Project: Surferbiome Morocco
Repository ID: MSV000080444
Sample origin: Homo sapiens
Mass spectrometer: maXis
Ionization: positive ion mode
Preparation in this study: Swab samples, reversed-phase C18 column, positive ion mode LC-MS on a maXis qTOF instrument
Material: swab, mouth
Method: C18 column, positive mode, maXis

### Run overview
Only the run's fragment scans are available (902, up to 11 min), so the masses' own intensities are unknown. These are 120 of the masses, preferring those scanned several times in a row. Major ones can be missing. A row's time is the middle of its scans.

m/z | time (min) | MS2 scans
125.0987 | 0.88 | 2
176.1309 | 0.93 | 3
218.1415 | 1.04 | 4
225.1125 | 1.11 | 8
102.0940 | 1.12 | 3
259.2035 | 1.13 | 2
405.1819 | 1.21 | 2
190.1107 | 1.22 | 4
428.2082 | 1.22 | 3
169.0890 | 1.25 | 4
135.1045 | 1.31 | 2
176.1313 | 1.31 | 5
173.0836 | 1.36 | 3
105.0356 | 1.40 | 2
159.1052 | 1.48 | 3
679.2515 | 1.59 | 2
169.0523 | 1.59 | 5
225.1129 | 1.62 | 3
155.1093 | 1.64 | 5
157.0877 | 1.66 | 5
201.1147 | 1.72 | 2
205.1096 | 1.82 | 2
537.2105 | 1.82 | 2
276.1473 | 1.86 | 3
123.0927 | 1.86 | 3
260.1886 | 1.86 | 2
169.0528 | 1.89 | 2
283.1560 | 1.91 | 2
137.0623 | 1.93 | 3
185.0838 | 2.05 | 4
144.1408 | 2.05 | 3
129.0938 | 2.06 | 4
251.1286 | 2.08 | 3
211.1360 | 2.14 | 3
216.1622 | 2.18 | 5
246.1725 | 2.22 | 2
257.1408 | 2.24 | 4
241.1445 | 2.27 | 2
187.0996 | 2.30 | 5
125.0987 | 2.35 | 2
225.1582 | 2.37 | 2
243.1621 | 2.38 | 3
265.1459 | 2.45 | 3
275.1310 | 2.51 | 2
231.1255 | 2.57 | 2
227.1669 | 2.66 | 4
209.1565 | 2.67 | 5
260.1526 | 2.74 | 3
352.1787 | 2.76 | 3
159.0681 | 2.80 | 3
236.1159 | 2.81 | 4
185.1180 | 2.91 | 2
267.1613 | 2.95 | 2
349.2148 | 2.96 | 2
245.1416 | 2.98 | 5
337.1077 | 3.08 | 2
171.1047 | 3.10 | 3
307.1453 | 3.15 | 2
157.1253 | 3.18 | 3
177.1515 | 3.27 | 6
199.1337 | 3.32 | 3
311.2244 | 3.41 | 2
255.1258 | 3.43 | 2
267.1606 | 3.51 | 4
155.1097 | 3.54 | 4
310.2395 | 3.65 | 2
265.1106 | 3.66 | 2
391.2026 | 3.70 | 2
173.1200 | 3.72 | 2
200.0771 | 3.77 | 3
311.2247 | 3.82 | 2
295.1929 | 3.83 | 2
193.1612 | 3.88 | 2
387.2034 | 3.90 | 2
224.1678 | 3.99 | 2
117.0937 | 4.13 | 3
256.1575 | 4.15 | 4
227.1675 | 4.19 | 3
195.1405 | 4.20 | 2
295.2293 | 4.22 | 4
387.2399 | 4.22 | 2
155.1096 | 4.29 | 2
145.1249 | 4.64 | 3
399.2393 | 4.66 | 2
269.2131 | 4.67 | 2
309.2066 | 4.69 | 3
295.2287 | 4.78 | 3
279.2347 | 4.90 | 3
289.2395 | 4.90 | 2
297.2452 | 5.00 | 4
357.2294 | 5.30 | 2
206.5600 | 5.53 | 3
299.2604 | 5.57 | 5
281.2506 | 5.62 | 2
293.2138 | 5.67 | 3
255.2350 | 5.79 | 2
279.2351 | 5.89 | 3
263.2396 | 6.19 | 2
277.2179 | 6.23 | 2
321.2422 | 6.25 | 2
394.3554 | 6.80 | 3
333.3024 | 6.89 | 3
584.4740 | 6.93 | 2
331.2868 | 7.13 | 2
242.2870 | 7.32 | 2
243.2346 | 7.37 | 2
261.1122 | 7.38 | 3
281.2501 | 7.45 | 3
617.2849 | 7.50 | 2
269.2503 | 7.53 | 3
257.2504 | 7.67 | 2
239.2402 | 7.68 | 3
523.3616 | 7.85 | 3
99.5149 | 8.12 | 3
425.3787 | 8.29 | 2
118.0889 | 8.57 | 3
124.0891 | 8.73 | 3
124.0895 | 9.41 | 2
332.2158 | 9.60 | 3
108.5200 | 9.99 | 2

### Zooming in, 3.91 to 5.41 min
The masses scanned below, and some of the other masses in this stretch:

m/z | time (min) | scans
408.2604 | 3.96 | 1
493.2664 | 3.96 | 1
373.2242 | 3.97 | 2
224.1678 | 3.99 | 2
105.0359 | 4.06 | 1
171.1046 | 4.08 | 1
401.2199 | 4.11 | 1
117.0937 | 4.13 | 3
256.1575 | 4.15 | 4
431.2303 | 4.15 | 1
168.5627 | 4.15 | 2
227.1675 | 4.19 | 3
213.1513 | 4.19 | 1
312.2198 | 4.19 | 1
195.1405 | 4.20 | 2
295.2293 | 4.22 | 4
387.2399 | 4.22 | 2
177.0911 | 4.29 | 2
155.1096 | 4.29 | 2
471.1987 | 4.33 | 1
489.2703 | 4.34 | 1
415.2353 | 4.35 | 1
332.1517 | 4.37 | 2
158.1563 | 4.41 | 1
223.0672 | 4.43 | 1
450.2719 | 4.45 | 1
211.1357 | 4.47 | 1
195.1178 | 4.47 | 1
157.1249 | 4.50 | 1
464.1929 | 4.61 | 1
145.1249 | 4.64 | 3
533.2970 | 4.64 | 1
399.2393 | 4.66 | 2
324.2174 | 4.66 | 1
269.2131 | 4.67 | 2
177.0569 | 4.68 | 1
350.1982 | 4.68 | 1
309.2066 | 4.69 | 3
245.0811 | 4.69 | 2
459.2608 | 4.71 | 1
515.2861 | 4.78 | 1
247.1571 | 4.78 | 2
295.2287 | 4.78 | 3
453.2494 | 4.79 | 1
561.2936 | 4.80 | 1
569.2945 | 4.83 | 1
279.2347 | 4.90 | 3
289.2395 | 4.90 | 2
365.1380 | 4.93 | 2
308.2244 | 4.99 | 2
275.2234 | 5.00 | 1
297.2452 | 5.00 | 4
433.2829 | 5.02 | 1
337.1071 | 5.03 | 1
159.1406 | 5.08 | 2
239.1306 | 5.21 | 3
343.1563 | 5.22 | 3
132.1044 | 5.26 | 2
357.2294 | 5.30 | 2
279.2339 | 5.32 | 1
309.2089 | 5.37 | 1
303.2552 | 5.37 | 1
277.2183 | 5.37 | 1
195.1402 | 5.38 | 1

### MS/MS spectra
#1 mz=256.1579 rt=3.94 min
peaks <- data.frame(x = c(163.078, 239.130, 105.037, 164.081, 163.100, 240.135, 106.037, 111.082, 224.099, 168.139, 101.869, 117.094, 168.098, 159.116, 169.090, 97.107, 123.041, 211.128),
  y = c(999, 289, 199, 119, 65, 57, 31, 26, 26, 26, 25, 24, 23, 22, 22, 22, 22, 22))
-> Likely formula C13H18O4 ([M+NH4]+, ion C13H22NO4+). This scan alone may not settle the call.

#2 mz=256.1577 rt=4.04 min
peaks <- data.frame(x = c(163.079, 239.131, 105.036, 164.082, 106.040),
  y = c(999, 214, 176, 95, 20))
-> Ion formula C13H22NO4+; adduct and structure open. This scan alone may not settle the call. Some main peaks are unassigned, so the spectrum may be mixed.

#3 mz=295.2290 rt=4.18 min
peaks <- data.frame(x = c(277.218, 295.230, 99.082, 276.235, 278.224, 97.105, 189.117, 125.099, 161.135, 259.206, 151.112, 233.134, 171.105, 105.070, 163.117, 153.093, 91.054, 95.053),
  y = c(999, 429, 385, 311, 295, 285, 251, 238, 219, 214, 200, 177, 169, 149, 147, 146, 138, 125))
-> Fragments: 277.218 C18H29O2+, 259.206 C18H27O+, 161.135 C12H17+, 151.112 C10H15O+, 105.070 C8H9+, 99.082 C6H11O+. Ion formula C18H31O3+; adduct and structure open.

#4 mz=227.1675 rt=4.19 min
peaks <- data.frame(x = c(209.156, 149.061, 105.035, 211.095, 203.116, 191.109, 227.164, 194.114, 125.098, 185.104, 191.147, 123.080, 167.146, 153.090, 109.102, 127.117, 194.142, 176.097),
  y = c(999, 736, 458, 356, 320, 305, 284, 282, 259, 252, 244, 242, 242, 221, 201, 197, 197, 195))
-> Ion formula C13H23O3+; adduct and structure open. This scan alone may not settle the call. Some main peaks are unassigned, so the spectrum may be mixed.

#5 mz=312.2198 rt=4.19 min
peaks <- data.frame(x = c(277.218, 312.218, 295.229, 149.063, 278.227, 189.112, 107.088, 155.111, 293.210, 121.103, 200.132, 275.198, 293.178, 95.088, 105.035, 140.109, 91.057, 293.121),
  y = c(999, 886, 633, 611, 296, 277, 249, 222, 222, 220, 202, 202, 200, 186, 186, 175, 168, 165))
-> Low-mass fragments fit 121.103 C9H13+.

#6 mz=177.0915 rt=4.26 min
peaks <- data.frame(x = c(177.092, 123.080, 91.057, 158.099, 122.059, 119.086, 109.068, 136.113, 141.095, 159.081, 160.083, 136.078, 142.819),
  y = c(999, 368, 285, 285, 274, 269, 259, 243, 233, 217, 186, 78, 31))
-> Tentative composition C9H14NaO2+. This ion alone may not settle the call.

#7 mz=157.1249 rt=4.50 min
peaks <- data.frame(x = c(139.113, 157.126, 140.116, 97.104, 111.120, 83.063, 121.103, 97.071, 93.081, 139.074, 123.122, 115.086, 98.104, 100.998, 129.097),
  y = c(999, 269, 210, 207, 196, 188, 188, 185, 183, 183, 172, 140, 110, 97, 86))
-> Tentative formulas, best first: C9H17O2+, score 0.39. Losses from the precursor: 2 H2O to 121.103, CH2O2 to 111.120, C2H4O2 to 97.104.

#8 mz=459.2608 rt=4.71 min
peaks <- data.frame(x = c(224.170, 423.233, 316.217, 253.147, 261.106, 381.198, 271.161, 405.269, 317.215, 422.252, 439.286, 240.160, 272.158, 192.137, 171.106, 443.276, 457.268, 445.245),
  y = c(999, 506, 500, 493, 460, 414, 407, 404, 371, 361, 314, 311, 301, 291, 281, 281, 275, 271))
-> Unassigned.

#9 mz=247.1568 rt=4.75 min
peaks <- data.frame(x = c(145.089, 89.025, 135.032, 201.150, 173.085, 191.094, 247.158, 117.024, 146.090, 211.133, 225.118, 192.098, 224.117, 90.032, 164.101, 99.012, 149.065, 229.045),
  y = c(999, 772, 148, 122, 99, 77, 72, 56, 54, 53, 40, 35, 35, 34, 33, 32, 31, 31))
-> Likely formula C12H22O5 ([M+H]+, ion C12H23O5+). This scan alone may not settle the call.
Ranked candidates for C12H22O5 [M+H]+:
  dibutyl (s)-malate, CCCCOC(=O)CC(O)C(=O)OCCCC 0.17
  butyl 2-(2-butoxy-2-oxoethoxy)acetate, CCCCOC(=O)COCC(=O)OCCCC 0.05
  not listed 0.78

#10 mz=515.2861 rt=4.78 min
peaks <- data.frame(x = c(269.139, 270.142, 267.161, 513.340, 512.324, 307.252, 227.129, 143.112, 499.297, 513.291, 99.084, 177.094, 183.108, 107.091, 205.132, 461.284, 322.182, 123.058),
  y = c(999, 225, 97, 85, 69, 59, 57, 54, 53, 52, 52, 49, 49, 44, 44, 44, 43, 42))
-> Comes out with scan 9, and together they fit one molecule, C12H22O5, as [M+H]+ there and [2M+Na]+ here. Likely dibutyl (s)-malate, CCCCOC(=O)CC(O)C(=O)OCCCC (C12H22O5, [2M+Na]+). This ion alone may not settle the call.

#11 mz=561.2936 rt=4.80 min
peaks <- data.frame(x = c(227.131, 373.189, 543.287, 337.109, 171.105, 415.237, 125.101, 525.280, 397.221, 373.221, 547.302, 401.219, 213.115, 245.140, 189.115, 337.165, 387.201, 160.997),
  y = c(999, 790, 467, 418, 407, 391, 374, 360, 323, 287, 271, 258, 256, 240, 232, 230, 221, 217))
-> Losses from the precursor: H2O to 543.287, C6H10O4 to 415.237.

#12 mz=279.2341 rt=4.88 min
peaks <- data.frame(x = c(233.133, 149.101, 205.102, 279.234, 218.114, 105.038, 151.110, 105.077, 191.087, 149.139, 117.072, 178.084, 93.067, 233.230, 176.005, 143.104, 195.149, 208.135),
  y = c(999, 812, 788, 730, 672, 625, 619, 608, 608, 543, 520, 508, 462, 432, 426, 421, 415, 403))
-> Tentative composition C18H31O2+. This scan alone may not settle the call.

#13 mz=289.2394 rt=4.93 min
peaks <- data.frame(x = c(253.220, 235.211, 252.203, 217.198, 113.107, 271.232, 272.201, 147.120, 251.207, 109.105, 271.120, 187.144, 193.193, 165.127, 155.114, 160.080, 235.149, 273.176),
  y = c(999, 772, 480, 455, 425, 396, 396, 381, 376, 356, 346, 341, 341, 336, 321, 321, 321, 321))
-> Assigned ions: 253.220 C16H29O2+, 217.198 C16H25+. Tentative composition C16H33O4+. Some main peaks are unassigned, so the spectrum may be mixed.

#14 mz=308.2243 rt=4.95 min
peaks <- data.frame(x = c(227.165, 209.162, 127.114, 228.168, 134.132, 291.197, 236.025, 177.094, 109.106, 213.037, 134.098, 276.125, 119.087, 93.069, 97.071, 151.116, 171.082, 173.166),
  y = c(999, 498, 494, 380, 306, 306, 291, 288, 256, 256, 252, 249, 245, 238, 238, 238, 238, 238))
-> Fragments: 291.197 C18H27O3+, 227.165 C13H23O3+, 177.094 C11H13O2+, 134.098 C9H12N+, 127.114 C8H15O+, 119.087 C9H11+. Tentative composition C18H30NO3+. Some main peaks are unassigned, so the spectrum may be mixed.

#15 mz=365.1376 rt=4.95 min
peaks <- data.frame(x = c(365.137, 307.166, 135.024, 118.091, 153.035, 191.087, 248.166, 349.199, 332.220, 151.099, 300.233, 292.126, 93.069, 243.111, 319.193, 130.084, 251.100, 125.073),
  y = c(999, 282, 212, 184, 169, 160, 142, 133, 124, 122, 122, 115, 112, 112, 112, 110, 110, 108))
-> Tentative composition C20H22NaO5+. This ion alone may not settle the call.

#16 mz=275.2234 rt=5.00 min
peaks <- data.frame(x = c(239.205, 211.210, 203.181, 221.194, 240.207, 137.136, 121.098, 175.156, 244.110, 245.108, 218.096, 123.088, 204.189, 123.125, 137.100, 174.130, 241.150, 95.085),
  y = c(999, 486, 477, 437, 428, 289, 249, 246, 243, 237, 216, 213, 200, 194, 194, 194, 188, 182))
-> Fragment formulas: 239.205 C15H27O2+, 211.210 C14H27O+. Tentative composition C15H31O4+. Some main peaks are unassigned, so the spectrum may be mixed.

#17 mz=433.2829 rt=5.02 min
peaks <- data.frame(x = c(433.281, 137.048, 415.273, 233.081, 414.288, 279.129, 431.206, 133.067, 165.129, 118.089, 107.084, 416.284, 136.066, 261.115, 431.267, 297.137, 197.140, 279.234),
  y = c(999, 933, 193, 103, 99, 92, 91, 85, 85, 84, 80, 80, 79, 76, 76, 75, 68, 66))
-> Losses from the precursor: H2O to 415.273. Low-mass fragments fit 118.089 C5H12NO2+.

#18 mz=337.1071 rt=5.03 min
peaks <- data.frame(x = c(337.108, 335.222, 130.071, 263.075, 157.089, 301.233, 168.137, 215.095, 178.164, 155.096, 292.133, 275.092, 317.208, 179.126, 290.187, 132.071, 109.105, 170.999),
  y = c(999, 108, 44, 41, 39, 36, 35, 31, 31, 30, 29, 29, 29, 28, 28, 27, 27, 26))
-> Tentative composition C18H18NaO5+. This ion alone may not settle the call.

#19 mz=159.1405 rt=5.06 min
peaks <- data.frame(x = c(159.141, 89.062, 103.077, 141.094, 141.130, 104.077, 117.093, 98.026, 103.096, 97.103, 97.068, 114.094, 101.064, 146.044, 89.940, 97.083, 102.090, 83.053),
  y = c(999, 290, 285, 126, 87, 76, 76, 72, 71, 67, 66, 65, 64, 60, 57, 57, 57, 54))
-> Losses from the precursor: H2O to 141.130, C3H6 to 117.093, C4H8 to 103.077. Low-mass fragments fit 141.130 C9H17O+, 117.093 C6H13O2+, 97.103 C7H13+, 89.062 C4H9O2+. Commonly read as 89.062 (polyethylene glycol unit), though other structures fit.

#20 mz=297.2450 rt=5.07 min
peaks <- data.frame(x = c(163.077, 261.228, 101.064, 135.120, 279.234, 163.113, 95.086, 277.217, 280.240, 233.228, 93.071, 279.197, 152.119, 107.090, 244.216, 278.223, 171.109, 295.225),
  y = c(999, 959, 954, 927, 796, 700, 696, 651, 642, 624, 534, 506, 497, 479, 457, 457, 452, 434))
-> Fragments: 279.234 C18H31O2+, 233.228 C17H29+, 163.113 C11H15O+, 95.086 C7H11+, 93.071 C7H9+. Ion formula C18H33O3+; adduct and structure open.

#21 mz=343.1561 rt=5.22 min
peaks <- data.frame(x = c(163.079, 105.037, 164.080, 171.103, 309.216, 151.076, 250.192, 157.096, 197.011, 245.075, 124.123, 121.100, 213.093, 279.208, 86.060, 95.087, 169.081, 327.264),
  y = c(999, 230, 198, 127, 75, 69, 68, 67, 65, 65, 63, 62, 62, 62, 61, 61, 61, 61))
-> Fragment formulas: 171.103 C9H15O3+, 151.076 C9H11O2+. Ion formula C20H23O5+; adduct and structure open. Some main peaks are unassigned, so the spectrum may be mixed.

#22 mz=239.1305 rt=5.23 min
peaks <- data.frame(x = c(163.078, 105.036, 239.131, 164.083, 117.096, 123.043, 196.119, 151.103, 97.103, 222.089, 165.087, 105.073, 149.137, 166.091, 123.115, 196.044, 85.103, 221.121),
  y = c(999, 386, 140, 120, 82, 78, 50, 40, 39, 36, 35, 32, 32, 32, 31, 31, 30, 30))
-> Likely formula C13H18O4 ([M+H]+, ion C13H19O4+). This scan alone may not settle the call.
Ranked candidates for C13H18O4 [M+H]+:
  1-(2-hydroxypropoxy)propan-2-yl benzoate, CC(O)COCC(C)OC(=O)c1ccccc1 0.31
  1-(1-hydroxypropan-2-yloxy)propan-2-yl benzoate, CC(CO)OCC(C)OC(=O)c1ccccc1 0.08
  not listed 0.61

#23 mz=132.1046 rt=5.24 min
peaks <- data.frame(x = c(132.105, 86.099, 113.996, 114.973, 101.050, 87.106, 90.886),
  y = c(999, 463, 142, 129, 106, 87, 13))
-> Losses from the precursor: CH2O2 to 86.099. Low-mass fragments fit 86.099 C5H12N+. Commonly read as 86.099 (leucine or isoleucine immonium), though other structures fit.

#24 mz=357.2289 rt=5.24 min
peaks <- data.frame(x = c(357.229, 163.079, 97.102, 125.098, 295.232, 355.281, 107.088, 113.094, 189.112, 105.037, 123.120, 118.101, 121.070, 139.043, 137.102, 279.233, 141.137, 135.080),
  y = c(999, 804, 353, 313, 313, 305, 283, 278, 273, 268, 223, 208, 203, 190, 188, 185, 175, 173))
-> Low-mass fragments fit 107.088 C8H11+, 97.102 C7H13+.

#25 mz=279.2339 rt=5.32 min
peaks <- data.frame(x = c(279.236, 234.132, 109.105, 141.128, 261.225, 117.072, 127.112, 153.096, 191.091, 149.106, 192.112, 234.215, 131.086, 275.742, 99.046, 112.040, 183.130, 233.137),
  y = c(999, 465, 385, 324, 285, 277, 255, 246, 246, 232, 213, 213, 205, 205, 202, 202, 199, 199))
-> Fragments: 261.225 C18H29O+, 141.128 C9H17O+, 131.086 C10H11+, 127.112 C8H15O+, 117.072 C9H9+, 99.046 C5H7O2+. Tentative composition C18H31O2+.

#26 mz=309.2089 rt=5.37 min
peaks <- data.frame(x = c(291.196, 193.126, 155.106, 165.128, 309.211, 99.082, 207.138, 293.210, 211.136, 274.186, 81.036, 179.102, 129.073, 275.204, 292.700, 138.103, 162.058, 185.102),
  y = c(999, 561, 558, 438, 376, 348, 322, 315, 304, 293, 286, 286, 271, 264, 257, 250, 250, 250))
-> Assigned ions: 291.196 C18H27O3+, 193.126 C12H17O2+, 165.128 C11H17O+, 99.082 C6H11O+. Tentative composition C18H29O4+.

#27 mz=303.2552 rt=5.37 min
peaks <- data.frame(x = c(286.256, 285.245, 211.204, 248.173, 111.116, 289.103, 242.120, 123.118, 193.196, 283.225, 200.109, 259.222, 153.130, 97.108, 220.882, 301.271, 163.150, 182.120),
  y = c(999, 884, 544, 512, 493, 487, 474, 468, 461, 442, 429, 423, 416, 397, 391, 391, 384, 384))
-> Assigned ions: 285.245 C17H33O3+, 123.118 C9H15+. Tentative composition C17H35O4+. Some main peaks are unassigned, so the spectrum may be mixed.

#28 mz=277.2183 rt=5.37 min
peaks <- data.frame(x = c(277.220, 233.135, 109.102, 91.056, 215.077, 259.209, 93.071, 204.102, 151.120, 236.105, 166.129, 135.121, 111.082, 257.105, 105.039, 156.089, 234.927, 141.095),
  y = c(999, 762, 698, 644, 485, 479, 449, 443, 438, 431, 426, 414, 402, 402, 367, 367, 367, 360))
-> Fragment formulas: 259.209 C18H27O+, 109.102 C8H13+, 91.056 C7H7+. Tentative composition C18H29O2+. Some main peaks are unassigned, so the spectrum may be mixed.

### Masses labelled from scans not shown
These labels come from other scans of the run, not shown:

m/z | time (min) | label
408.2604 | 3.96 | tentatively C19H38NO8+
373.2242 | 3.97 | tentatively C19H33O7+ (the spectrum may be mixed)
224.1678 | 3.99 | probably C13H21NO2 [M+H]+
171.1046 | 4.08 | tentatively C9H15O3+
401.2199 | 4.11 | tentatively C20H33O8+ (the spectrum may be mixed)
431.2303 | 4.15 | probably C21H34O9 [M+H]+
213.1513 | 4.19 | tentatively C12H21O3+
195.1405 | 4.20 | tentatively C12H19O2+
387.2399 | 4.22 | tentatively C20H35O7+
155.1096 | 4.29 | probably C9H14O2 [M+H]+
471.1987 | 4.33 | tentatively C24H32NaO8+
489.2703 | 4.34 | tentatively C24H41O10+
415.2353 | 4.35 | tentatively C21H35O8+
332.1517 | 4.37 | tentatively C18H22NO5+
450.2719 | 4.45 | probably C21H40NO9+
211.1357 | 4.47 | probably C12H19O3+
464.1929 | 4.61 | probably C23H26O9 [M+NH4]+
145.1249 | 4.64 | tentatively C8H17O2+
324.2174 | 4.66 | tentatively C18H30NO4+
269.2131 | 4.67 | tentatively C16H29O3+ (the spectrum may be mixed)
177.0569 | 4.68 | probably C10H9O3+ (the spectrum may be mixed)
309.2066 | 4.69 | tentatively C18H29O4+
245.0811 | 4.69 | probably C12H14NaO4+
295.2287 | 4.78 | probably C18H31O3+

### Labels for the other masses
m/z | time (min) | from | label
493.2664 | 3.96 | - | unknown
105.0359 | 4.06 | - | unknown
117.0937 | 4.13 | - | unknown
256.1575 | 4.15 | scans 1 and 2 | probably C13H18O4 [M+NH4]+
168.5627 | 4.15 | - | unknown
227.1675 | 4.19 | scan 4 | probably C13H23O3+ (the spectrum may be mixed)
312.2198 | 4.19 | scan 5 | unknown
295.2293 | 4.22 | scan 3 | C18H31O3+
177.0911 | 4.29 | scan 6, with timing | probably [M+Na]+ of the molecule that gives 155.1096 (C9H14O2)
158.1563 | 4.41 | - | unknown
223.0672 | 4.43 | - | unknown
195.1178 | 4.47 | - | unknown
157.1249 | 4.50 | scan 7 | unknown
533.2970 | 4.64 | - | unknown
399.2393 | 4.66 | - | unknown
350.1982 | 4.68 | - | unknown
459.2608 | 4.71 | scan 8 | unknown
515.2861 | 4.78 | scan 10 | likely dibutyl (s)-malate, C12H22O5 [2M+Na]+, usually a lab contaminant
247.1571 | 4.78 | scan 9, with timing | probably [M+H]+ of the molecule that gives 515.2861 (likely dibutyl (s)-malate), usually a lab contaminant
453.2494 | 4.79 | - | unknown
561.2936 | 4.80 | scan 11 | unknown
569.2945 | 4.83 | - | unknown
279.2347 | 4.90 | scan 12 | tentatively C18H31O2+
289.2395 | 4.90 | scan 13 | tentatively C16H33O4+ (the spectrum may be mixed)
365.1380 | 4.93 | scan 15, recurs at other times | tentatively C20H22NaO5+ (perhaps background, or a peak's tail)
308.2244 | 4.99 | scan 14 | tentatively C18H30NO3+ (the spectrum may be mixed)
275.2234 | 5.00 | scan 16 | tentatively C15H31O4+ (the spectrum may be mixed)
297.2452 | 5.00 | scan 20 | probably C18H33O3+
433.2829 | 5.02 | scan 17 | unknown
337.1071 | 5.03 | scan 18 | tentatively C18H18NaO5+
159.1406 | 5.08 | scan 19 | unknown
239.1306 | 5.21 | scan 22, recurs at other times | probably C13H18O4 [M+H]+ (perhaps background, or a peak's tail)
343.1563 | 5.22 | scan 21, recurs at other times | probably C20H23O5+ (the spectrum may be mixed) (perhaps background, or a peak's tail)
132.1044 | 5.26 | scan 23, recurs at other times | unknown (perhaps background, or a peak's tail)
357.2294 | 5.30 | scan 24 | unknown
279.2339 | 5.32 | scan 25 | tentatively C18H31O2+
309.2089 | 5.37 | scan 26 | tentatively C18H29O4+
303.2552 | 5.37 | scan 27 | tentatively C17H35O4+ (the spectrum may be mixed)
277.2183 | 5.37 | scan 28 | tentatively C18H29O2+ (the spectrum may be mixed)
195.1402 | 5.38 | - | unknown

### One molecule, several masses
- At 4.29 min, 2 masses probably come from one molecule, C9H14O2: 155.1096 [M+H]+ and 177.0911 [M+Na]+.
- At 4.78 min, 2 masses probably come from one molecule, likely dibutyl (s)-malate (C12H22O5), usually a lab contaminant: 515.2861 [2M+Na]+ and 247.1571 [M+H]+.